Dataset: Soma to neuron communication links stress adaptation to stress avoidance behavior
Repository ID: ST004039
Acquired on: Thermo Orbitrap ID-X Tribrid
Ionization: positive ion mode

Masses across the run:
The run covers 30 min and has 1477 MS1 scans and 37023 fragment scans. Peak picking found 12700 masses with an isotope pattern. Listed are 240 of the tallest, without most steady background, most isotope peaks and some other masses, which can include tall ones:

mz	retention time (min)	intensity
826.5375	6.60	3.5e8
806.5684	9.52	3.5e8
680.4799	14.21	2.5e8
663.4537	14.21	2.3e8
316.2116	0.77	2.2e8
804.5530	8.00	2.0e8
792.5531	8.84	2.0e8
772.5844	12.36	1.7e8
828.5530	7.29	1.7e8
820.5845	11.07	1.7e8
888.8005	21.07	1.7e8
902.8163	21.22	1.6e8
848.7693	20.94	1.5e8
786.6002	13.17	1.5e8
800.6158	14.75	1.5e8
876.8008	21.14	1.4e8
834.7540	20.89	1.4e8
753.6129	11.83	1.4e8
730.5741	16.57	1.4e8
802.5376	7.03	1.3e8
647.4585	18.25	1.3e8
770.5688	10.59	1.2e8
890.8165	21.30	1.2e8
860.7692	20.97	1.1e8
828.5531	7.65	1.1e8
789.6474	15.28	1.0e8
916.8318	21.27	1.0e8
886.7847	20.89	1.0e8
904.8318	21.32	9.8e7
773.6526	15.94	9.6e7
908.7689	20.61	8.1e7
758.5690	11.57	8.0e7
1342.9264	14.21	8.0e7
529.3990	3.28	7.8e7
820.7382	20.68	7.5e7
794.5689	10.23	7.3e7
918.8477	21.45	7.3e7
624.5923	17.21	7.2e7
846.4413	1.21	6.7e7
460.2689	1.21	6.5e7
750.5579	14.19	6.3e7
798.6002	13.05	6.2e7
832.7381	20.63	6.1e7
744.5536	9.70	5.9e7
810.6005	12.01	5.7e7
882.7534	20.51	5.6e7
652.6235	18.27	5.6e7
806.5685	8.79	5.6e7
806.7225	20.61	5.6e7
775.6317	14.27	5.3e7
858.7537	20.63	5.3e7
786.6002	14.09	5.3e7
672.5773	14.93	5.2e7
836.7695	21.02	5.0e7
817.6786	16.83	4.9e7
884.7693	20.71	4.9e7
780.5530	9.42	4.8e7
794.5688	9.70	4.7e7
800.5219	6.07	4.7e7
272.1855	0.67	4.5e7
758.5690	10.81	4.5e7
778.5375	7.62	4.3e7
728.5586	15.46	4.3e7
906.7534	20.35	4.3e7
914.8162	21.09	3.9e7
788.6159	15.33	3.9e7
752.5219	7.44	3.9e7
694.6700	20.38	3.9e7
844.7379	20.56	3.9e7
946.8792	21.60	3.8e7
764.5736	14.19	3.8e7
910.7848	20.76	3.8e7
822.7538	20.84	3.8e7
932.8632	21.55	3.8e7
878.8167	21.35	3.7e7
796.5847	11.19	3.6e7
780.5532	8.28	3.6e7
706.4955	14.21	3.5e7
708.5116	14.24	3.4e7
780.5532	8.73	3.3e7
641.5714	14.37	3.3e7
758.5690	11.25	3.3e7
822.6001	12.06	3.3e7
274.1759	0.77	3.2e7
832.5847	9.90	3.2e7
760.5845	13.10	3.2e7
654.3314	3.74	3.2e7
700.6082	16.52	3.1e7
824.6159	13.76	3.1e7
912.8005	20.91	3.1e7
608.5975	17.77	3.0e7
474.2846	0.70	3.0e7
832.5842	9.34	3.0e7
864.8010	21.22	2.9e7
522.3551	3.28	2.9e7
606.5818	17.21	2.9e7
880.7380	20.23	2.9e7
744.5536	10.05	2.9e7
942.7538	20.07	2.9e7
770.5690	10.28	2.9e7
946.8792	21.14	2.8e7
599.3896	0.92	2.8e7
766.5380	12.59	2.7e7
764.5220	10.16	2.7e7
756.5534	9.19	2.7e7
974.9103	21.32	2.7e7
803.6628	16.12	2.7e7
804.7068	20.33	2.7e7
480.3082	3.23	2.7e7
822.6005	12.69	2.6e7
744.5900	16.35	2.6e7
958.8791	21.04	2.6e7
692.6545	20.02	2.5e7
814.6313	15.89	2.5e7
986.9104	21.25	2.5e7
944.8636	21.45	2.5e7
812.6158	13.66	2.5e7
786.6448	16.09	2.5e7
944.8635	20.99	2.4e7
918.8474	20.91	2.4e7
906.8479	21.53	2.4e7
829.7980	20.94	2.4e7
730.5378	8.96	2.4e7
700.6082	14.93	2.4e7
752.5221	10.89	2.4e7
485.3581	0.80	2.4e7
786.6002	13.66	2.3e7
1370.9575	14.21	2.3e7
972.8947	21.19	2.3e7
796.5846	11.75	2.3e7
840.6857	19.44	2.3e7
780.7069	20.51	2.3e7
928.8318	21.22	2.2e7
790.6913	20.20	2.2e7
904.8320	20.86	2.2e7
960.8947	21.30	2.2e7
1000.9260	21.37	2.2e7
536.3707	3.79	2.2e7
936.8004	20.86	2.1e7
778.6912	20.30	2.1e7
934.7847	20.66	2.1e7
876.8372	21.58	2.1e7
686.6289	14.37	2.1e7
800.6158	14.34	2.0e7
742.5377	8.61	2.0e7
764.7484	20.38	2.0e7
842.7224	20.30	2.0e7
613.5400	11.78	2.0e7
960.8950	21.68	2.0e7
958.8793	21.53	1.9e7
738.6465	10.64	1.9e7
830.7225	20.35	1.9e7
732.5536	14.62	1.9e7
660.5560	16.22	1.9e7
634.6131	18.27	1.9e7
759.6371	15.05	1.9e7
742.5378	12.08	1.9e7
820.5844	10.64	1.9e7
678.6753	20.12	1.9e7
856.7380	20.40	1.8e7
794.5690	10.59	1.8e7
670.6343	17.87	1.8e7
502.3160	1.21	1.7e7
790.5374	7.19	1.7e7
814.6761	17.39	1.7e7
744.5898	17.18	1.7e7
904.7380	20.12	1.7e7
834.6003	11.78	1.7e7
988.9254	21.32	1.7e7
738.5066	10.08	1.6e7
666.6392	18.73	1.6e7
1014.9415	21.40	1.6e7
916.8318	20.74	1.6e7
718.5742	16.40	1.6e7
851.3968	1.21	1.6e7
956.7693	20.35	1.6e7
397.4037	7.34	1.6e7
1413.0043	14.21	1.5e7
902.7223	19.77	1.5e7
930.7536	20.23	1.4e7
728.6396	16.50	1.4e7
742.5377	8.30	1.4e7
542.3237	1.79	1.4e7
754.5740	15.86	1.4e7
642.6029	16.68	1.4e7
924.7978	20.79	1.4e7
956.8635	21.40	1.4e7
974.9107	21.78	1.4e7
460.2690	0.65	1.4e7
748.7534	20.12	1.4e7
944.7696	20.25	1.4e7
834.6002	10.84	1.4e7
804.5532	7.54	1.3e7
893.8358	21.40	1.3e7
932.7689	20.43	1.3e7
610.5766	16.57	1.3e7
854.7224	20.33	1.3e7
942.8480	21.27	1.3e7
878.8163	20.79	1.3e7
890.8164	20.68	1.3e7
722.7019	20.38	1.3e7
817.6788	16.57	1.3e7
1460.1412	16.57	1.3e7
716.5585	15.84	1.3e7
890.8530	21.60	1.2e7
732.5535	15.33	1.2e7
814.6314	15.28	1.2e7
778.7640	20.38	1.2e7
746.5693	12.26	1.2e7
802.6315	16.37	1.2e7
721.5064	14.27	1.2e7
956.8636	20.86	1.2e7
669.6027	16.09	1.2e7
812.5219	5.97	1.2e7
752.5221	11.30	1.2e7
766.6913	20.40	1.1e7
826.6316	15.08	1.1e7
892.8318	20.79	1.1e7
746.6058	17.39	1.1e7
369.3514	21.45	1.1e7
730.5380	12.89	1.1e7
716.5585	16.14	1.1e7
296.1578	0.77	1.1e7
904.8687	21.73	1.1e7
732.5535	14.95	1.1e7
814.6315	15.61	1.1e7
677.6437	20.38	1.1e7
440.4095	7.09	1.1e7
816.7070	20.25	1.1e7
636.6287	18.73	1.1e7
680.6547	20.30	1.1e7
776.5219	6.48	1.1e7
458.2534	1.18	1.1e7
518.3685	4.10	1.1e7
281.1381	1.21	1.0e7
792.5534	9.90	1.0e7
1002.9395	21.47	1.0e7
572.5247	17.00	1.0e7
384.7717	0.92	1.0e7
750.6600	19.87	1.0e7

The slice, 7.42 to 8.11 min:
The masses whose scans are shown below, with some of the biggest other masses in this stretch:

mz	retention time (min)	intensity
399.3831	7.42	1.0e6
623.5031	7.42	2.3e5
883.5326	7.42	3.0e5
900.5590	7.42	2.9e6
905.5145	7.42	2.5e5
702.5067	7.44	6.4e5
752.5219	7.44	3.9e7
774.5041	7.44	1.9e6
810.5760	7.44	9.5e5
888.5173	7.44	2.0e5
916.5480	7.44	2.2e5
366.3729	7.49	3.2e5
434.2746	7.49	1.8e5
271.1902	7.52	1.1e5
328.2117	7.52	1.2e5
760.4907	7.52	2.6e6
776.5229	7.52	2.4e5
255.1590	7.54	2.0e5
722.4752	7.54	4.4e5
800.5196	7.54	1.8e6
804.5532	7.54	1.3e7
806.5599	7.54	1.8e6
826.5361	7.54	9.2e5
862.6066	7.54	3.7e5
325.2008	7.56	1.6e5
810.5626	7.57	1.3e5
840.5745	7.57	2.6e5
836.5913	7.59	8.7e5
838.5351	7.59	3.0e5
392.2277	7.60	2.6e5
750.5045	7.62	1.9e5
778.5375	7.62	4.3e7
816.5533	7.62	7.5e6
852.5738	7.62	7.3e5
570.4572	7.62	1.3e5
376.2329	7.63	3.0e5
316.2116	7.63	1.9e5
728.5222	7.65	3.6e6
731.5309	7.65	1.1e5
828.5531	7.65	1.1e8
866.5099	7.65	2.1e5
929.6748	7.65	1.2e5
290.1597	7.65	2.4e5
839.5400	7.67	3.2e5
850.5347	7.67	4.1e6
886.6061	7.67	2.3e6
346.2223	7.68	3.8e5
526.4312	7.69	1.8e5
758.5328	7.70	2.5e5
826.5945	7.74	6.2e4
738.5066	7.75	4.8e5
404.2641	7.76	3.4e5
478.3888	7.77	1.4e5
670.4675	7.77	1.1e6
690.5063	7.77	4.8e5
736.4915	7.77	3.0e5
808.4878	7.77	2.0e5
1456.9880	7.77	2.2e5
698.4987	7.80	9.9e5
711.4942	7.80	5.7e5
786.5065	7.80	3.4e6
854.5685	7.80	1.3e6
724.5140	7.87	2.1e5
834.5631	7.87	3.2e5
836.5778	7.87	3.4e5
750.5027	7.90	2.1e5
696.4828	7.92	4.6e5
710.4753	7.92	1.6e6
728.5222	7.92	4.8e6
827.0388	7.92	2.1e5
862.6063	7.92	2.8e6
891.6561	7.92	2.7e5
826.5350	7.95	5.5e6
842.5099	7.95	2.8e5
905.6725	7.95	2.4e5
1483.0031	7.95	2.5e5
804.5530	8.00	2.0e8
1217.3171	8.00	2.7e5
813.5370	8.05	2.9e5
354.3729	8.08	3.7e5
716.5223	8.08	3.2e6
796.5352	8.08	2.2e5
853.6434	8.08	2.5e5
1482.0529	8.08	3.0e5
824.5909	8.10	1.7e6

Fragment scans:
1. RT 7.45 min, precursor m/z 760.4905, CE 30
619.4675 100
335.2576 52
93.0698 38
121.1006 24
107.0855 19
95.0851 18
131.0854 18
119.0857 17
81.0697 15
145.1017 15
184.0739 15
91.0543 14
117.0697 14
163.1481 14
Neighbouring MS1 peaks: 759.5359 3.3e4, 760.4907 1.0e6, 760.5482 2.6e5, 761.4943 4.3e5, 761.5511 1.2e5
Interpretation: The ion is C43H71NO8P+. Estimated probability 1.00.
Peak formulas, by exact mass: 81.0697 C6H9+ | 91.0543 C7H7+ | 93.0698 C7H9+ | 95.0851 C7H11+ | 107.0855 C8H11+ | 117.0697 C9H9+ | 119.0857 C9H11+ | 121.1006 C9H13+ | 131.0854 C10H11+ | 145.1017 C11H13+ | 163.1481 C12H19+ | 184.0739 C5H15NO4P+ | 335.2576 C21H35O3+

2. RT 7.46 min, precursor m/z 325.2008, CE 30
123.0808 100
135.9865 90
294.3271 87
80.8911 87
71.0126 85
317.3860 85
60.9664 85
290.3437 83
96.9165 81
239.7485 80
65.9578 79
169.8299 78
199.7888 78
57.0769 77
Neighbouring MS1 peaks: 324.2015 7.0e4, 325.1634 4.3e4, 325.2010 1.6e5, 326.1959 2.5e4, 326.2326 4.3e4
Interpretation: Ion formula probably C18H29O5+. Some main peaks are unassigned, so the spectrum may be mixed.

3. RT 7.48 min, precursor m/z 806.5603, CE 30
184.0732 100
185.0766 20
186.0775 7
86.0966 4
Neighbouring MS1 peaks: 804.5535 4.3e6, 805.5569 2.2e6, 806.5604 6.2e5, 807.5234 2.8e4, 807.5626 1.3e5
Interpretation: Likely the lipid PC 38:7 (C46H78NO8P, [M+H]+). What was isolated is the M+2 isotope of that ion. Estimated probability 0.79.

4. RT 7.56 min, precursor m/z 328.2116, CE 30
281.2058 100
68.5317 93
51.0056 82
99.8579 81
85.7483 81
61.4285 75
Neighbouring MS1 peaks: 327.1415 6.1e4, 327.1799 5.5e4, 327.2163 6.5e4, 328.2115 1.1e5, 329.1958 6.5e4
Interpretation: Ion formula probably C17H30NO5+. This scan alone may not settle the call. Some main peaks are unassigned, so the spectrum may be mixed.

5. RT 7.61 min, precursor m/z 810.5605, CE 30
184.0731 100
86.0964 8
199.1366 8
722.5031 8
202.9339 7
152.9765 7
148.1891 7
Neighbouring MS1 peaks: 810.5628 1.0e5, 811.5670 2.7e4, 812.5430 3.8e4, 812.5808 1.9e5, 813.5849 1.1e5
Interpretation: Ion formula probably C43H82NNaO9P+. Estimated probability 0.69. Likely class: Glycerophospholipids. Another ion of the same compound would help confirm this.
Peak formulas, by exact mass: 86.0964 C5H12N+ | 202.9339 C3HNaO7P+

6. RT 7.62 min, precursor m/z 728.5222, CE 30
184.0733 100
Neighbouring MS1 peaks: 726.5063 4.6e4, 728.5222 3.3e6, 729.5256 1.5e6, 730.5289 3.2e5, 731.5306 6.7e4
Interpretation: [M+H]+ of PC 32:3, C40H74NO8P. Estimated probability 0.97.
Peak formulas, by exact mass: 184.0733 C5H15NO4P+

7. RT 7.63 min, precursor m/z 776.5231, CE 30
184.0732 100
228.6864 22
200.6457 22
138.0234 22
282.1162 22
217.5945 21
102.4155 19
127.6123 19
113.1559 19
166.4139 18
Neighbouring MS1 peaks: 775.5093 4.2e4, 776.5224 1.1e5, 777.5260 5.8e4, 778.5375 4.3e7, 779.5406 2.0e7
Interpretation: Ion formula probably C44H75NO8P+. Estimated probability 0.72.
Peak formulas, by exact mass: 184.0732 C5H15NO4P+

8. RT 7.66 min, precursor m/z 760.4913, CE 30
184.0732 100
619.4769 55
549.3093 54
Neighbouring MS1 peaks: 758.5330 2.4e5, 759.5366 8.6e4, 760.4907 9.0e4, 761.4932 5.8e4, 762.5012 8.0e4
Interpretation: Ion formula probably C43H71NO8P+.

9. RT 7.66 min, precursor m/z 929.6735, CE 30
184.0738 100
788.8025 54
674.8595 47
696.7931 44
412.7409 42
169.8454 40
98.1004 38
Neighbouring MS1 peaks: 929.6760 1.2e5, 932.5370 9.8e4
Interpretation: Ion formula probably C54H94N2O8P+.

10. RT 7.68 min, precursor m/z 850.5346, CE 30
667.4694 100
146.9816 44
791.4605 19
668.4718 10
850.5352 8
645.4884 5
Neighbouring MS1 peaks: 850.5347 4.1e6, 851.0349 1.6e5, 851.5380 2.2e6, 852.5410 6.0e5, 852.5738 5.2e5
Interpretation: Likely formula C48H78NO8P ([M+Na]+, ion C48H78NNaO8P+). Estimated probability 0.87.
Peak formulas, by exact mass: 146.9816 C2H5NaO4P+ | 791.4605 C45H69NaO8P+ loss of C3H9N | 850.5352 C48H78NNaO8P+ (precursor)

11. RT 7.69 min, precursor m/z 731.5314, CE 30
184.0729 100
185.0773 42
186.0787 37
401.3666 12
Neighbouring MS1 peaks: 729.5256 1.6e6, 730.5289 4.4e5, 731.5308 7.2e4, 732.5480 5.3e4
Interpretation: Ion formula probably C39H76N2O8P+. Another ion of the same compound would help confirm this. Estimated probability 0.57.
Peak formulas, by exact mass: 184.0729 C5H15NO4P+ | 186.0787 C11H10N2O+•

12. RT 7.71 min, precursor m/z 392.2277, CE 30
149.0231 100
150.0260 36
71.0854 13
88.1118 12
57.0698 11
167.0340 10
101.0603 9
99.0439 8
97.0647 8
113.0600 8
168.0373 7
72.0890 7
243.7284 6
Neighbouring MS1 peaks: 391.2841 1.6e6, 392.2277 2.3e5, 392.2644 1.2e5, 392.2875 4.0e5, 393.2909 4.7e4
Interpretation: Ion formula probably C18H34NO8+. The call may need more than this one scan. Estimated probability 0.73. The spectrum may be mixed.
Peak formulas, by exact mass: 57.0698 C4H9+ | 71.0854 C5H11+ | 97.0647 C6H9O+ | 99.0439 C5H7O2+ | 101.0603 C5H9O2+ | 113.0600 C6H9O2+ | 149.0231 C8H5O3+ | 167.0340 C8H7O4+

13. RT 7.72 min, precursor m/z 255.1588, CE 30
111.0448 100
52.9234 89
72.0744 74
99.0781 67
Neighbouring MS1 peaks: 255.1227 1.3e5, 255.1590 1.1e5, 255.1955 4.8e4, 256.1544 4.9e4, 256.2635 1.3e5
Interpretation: Ion formula probably C14H23O4+. This scan alone may not settle the call. Some main peaks are unassigned, so the spectrum may be mixed. The spectrum may be mixed.

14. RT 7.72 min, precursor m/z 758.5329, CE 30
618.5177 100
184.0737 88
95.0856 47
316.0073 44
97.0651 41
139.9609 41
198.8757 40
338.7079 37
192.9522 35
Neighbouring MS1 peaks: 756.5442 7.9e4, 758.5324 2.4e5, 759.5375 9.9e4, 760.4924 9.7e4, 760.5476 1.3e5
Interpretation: Ion formula probably C41H77NO9P+.

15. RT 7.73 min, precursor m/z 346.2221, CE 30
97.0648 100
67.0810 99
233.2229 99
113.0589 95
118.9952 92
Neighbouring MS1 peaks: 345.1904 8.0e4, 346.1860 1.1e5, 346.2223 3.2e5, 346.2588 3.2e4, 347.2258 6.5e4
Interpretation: Ion formula probably C17H32NO6+. This scan alone may not settle the call. Some main peaks are unassigned, so the spectrum may be mixed.

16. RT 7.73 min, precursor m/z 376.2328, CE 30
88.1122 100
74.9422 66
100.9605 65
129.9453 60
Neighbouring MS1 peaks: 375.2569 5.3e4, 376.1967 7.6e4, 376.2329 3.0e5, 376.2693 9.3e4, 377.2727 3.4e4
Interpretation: Ion formula probably C18H34NO7+. This scan alone may not settle the call. Some main peaks are unassigned, so the spectrum may be mixed.

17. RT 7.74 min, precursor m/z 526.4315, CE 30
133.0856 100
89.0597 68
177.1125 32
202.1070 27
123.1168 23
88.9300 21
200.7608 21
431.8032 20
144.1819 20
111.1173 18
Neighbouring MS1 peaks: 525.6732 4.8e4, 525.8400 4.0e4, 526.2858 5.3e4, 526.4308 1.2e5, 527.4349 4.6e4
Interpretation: Ion formula probably C27H60NO8+. Estimated probability 0.55. The spectrum may be mixed.
Peak formulas, by exact mass: 111.1173 C8H15+ | 123.1168 C9H15+ | 202.1070 C9H16NO4+

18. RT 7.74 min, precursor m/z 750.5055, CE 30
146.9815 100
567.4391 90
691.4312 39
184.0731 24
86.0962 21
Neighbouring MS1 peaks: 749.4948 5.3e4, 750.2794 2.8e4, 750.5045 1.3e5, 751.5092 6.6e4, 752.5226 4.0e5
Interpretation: Comes out with scan 6, and together they fit one molecule, C40H74NO8P, as [M+H]+ there and [M+Na]+ here. That would make the ion C40H74NNaO8P+.
Peak formulas, by exact mass: 86.0962 C5H12N+ | 146.9815 C2H5NaO4P+ | 567.4391 C37H59O4+ | 691.4312 C37H65NaO8P+ loss of C3H9N

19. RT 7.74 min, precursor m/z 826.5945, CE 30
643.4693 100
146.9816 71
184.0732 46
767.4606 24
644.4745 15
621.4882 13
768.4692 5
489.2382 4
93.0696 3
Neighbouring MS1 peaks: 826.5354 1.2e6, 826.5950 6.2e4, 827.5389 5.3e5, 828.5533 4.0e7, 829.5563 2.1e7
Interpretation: Likely the lipid PC 38:4;O (C46H84NO9P, [M+H]+). This scan alone may not settle the call. Estimated probability 0.72. The spectrum may be mixed.
Peak formulas, by exact mass: 184.0732 C5H15NO4P+ | 621.4882 C37H68NO4P+• | 643.4693 C36H68O7P+ loss of C10H17NO2

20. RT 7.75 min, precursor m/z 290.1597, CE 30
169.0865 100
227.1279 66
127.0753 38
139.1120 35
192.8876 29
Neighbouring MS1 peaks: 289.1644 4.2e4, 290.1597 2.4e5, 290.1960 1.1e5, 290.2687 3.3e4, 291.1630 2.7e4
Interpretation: Likely formula C13H20O6 ([M+NH4]+, ion C13H24NO6+). This scan alone may not settle the call. Estimated probability 0.79.
Peak formulas, by exact mass: 127.0753 C7H11O2+ loss of C6H13NO4 | 139.1120 C9H15O+ loss of C4H9NO5 | 169.0865 C9H13O3+ loss of C4H11NO3 | 227.1279 C12H19O4+ loss of CH5NO2

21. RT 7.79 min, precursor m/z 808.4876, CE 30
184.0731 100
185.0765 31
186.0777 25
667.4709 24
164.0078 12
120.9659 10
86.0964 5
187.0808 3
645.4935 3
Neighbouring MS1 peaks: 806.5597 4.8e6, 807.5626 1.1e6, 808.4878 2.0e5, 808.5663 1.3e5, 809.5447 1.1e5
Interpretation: The ion is C45H72NNaO8P+. Another ion of the same compound would help confirm this. Estimated probability 0.98.
Peak formulas, by exact mass: 86.0964 C5H12N+ | 164.0078 C2H8NNaO4P+ | 667.4709 C41H66NO4P+•

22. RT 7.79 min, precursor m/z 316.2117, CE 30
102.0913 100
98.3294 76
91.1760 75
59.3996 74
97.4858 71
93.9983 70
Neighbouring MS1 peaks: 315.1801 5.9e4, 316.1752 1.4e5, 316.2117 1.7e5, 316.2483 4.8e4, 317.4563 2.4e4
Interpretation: Ion formula probably C16H30NO5+. This scan alone may not settle the call. Some main peaks are unassigned, so the spectrum may be mixed. The spectrum may be mixed.

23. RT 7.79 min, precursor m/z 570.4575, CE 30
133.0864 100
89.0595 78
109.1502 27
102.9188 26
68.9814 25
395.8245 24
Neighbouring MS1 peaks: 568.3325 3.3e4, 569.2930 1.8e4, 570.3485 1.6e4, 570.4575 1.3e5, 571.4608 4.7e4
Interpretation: Likely formula C29H60O9 ([M+NH4]+, ion C29H64NO9+). This scan alone may not settle the call. Estimated probability 0.86.
Candidates for C29H60O9 [M+NH4]+, with the chance of each: CCCCCCCCCCCCCOCCOCCOCCOCCOCCOCCOCCOCCO (29%) | CC(C)CCCCCCCCCCOCCOCCOCCOCCOCCOCCOCCOCCO (4%) | CCCCCCCCCCCCOCC(C)OCCOCCOCCOCCOCCOCCOCCO (3%) | other (64%)
Peak formulas, by exact mass: 89.0595 C4H9O2+ | 133.0864 C6H13O3+

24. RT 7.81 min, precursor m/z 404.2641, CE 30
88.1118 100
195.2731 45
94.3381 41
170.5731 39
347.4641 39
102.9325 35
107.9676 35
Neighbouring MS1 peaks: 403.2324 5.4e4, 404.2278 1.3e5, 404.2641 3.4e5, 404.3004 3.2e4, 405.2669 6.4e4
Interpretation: Ion formula probably C20H38NO7+. This scan alone may not settle the call. Some main peaks are unassigned, so the spectrum may be mixed.

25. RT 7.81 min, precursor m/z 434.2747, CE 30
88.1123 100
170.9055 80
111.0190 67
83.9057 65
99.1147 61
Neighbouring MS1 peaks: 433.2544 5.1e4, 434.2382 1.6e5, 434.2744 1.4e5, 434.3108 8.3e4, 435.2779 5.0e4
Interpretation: Ion formula probably C21H40NO8+. This scan alone may not settle the call. Some main peaks are unassigned, so the spectrum may be mixed. The spectrum may be mixed.

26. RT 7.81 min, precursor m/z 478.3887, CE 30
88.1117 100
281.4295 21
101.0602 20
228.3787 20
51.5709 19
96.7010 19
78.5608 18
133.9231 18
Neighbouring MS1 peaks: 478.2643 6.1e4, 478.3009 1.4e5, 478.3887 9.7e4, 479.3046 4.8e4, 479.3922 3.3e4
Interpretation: Ion formula probably C29H52NO4+. Estimated probability 0.90. The spectrum may be mixed.
Peak formulas, by exact mass: 88.1117 C5H14N+ | 101.0602 C5H9O2+

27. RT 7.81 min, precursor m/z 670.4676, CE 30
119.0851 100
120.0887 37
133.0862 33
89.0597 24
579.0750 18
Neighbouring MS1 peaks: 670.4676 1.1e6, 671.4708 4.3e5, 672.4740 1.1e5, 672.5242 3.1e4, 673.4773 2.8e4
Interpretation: Ion formula probably C40H64NO7+. This scan alone may not settle the call. Estimated probability 0.75.
Peak formulas, by exact mass: 119.0851 C9H11+

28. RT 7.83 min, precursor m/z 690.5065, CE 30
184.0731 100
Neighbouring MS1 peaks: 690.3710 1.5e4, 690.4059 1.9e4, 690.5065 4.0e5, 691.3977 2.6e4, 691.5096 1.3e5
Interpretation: Level 3: PC 29:1 | C37H72NO8P | [M+H]+.
Peak formulas, by exact mass: 184.0731 C5H15NO4P+

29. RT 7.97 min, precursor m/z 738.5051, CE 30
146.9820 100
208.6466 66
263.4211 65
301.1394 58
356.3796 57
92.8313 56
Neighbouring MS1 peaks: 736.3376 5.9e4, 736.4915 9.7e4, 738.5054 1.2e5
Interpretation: The ion is C39H74NNaO8P+. This scan alone may not settle the call. Some main peaks are unassigned, so the spectrum may be mixed.

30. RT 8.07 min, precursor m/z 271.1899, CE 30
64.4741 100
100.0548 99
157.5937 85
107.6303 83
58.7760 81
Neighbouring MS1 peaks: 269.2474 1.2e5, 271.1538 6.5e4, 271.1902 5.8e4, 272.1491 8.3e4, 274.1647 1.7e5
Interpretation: Ion formula probably C15H27O4+. Another ion of the same compound would help confirm this. Some main peaks are unassigned, so the spectrum may be mixed. The spectrum may be mixed.

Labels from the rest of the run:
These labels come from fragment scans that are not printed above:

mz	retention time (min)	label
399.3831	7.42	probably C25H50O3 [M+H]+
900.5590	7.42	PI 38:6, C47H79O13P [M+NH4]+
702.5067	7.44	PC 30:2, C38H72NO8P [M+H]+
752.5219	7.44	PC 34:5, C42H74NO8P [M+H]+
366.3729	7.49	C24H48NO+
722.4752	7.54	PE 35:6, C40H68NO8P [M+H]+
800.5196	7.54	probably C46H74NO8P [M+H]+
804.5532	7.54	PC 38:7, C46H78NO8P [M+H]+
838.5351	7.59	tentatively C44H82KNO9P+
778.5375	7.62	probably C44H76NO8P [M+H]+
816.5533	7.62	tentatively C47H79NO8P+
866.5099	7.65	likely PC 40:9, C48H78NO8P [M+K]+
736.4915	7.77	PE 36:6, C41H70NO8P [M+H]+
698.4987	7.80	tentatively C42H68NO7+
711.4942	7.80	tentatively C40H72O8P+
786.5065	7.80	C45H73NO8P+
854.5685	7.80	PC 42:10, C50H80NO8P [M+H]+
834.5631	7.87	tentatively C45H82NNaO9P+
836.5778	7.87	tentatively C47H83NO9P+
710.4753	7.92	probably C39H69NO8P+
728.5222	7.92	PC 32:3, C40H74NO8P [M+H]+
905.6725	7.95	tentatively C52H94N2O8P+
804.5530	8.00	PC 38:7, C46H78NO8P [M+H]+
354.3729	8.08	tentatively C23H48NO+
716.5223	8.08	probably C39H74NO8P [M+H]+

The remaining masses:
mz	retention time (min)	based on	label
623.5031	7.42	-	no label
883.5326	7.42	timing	probably [M+H]+ of the molecule that gives 900.5590 (PI 38:6)
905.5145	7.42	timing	probably [M+Na]+ of the molecule that gives 900.5590 (PI 38:6)
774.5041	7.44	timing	probably [M+Na]+ of the molecule that gives 752.5219 (PC 34:5)
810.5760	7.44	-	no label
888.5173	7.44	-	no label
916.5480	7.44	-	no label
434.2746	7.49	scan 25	tentatively C21H40NO8+ (the spectrum may be mixed)
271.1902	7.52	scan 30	tentatively C15H27O4+ (the spectrum may be mixed)
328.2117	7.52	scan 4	tentatively C17H30NO5+ (the spectrum may be mixed)
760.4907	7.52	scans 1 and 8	C43H71NO8P+
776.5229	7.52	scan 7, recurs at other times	tentatively C44H75NO8P+ (perhaps background, or a peak's tail)
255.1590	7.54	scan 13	tentatively C14H23O4+ (the spectrum may be mixed)
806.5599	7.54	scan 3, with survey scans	probably an isotope peak of 804.5532
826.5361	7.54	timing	probably [M+Na]+ of the molecule that gives 804.5532 (PC 38:7)
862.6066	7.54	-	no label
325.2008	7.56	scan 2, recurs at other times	tentatively C18H29O5+ (the spectrum may be mixed) (perhaps background, or a peak's tail)
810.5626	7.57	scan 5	tentatively C43H82NNaO9P+
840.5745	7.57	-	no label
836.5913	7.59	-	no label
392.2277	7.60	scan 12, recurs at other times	tentatively C18H34NO8+ (the spectrum may be mixed) (perhaps background, or a peak's tail)
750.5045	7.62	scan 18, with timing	probably [M+Na]+ of the molecule that gives 728.5222 (PC 32:3)
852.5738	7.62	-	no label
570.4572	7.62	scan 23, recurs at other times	probably C29H60O9 [M+NH4]+ (perhaps background, or a peak's tail)
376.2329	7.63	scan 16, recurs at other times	tentatively C18H34NO7+ (the spectrum may be mixed) (perhaps background, or a peak's tail)
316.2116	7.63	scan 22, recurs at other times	tentatively C16H30NO5+ (the spectrum may be mixed) (perhaps background, or a peak's tail)
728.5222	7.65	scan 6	PC 32:3, C40H74NO8P [M+H]+
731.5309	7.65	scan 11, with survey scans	probably an isotope peak of 728.5222, and not the ion that its scan alone suggests
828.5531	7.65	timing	probably [M+H]+ of the molecule that gives 866.5099 (likely PC 40:9)
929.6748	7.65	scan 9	tentatively C54H94N2O8P+
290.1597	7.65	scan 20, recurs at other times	probably C13H20O6 [M+NH4]+ (perhaps background, or a peak's tail)
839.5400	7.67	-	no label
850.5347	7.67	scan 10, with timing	probably [M+Na]+ of the molecule that gives 866.5099 (likely PC 40:9)
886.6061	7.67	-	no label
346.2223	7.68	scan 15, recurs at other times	tentatively C17H32NO6+ (the spectrum may be mixed) (perhaps background, or a peak's tail)
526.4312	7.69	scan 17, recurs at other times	tentatively C27H60NO8+ (the spectrum may be mixed) (perhaps background, or a peak's tail)
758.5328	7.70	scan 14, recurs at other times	tentatively C41H77NO9P+ (perhaps background, or a peak's tail)
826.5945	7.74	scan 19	likely PC 38:4;O, C46H84NO9P [M+H]+ (the spectrum may be mixed)
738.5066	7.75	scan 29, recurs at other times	probably C39H74NNaO8P+ (the spectrum may be mixed) (perhaps background, or a peak's tail)
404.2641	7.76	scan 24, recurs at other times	tentatively C20H38NO7+ (the spectrum may be mixed) (perhaps background, or a peak's tail)
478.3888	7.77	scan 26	tentatively C29H52NO4+ (the spectrum may be mixed)
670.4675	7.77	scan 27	tentatively C40H64NO7+
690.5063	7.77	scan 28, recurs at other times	PC 29:1, C37H72NO8P [M+H]+ (perhaps background, or a peak's tail)
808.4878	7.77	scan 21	probably C45H72NNaO8P+
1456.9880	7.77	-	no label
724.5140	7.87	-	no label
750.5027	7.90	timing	probably [M+Na]+ of the molecule that gives 728.5222 (PC 32:3)
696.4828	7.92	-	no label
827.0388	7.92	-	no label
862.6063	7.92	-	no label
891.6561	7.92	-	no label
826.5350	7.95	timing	probably [M+Na]+ of the molecule that gives 804.5530 (PC 38:7)
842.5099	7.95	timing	probably [M+K]+ of the molecule that gives 804.5530 (PC 38:7)
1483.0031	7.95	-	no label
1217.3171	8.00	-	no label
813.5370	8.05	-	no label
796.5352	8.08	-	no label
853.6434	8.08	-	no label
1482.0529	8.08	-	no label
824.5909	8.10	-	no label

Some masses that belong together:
- At 7.42 min, 3 masses probably come from one molecule, PI 38:6 (C47H79O13P): 900.5590 [M+NH4]+, 883.5326 [M+H]+ and 905.5145 [M+Na]+.
- At 7.44 min, 2 masses probably come from one molecule, PC 34:5 (C42H74NO8P): 752.5219 [M+H]+ and 774.5041 [M+Na]+.
- At 7.54 min, 2 masses probably come from one molecule, PC 38:7 (C46H78NO8P): 804.5532 [M+H]+ and 826.5361 [M+Na]+.
- At 7.65 min, 2 masses probably come from one molecule, PC 32:3 (C40H74NO8P): 728.5222 [M+H]+ and 750.5045 [M+Na]+.
- At 7.65 min, 3 masses probably come from one molecule, likely PC 40:9 (C48H78NO8P): 866.5099 [M+K]+, 828.5531 [M+H]+ and 850.5347 [M+Na]+.
- At 7.92 min, 2 masses probably come from one molecule, PC 32:3 (C40H74NO8P): 728.5222 [M+H]+ and 750.5027 [M+Na]+.
- At 8.00 min, 3 masses probably come from one molecule, PC 38:7 (C46H78NO8P): 804.5530 [M+H]+, 826.5350 [M+Na]+ and 842.5099 [M+K]+.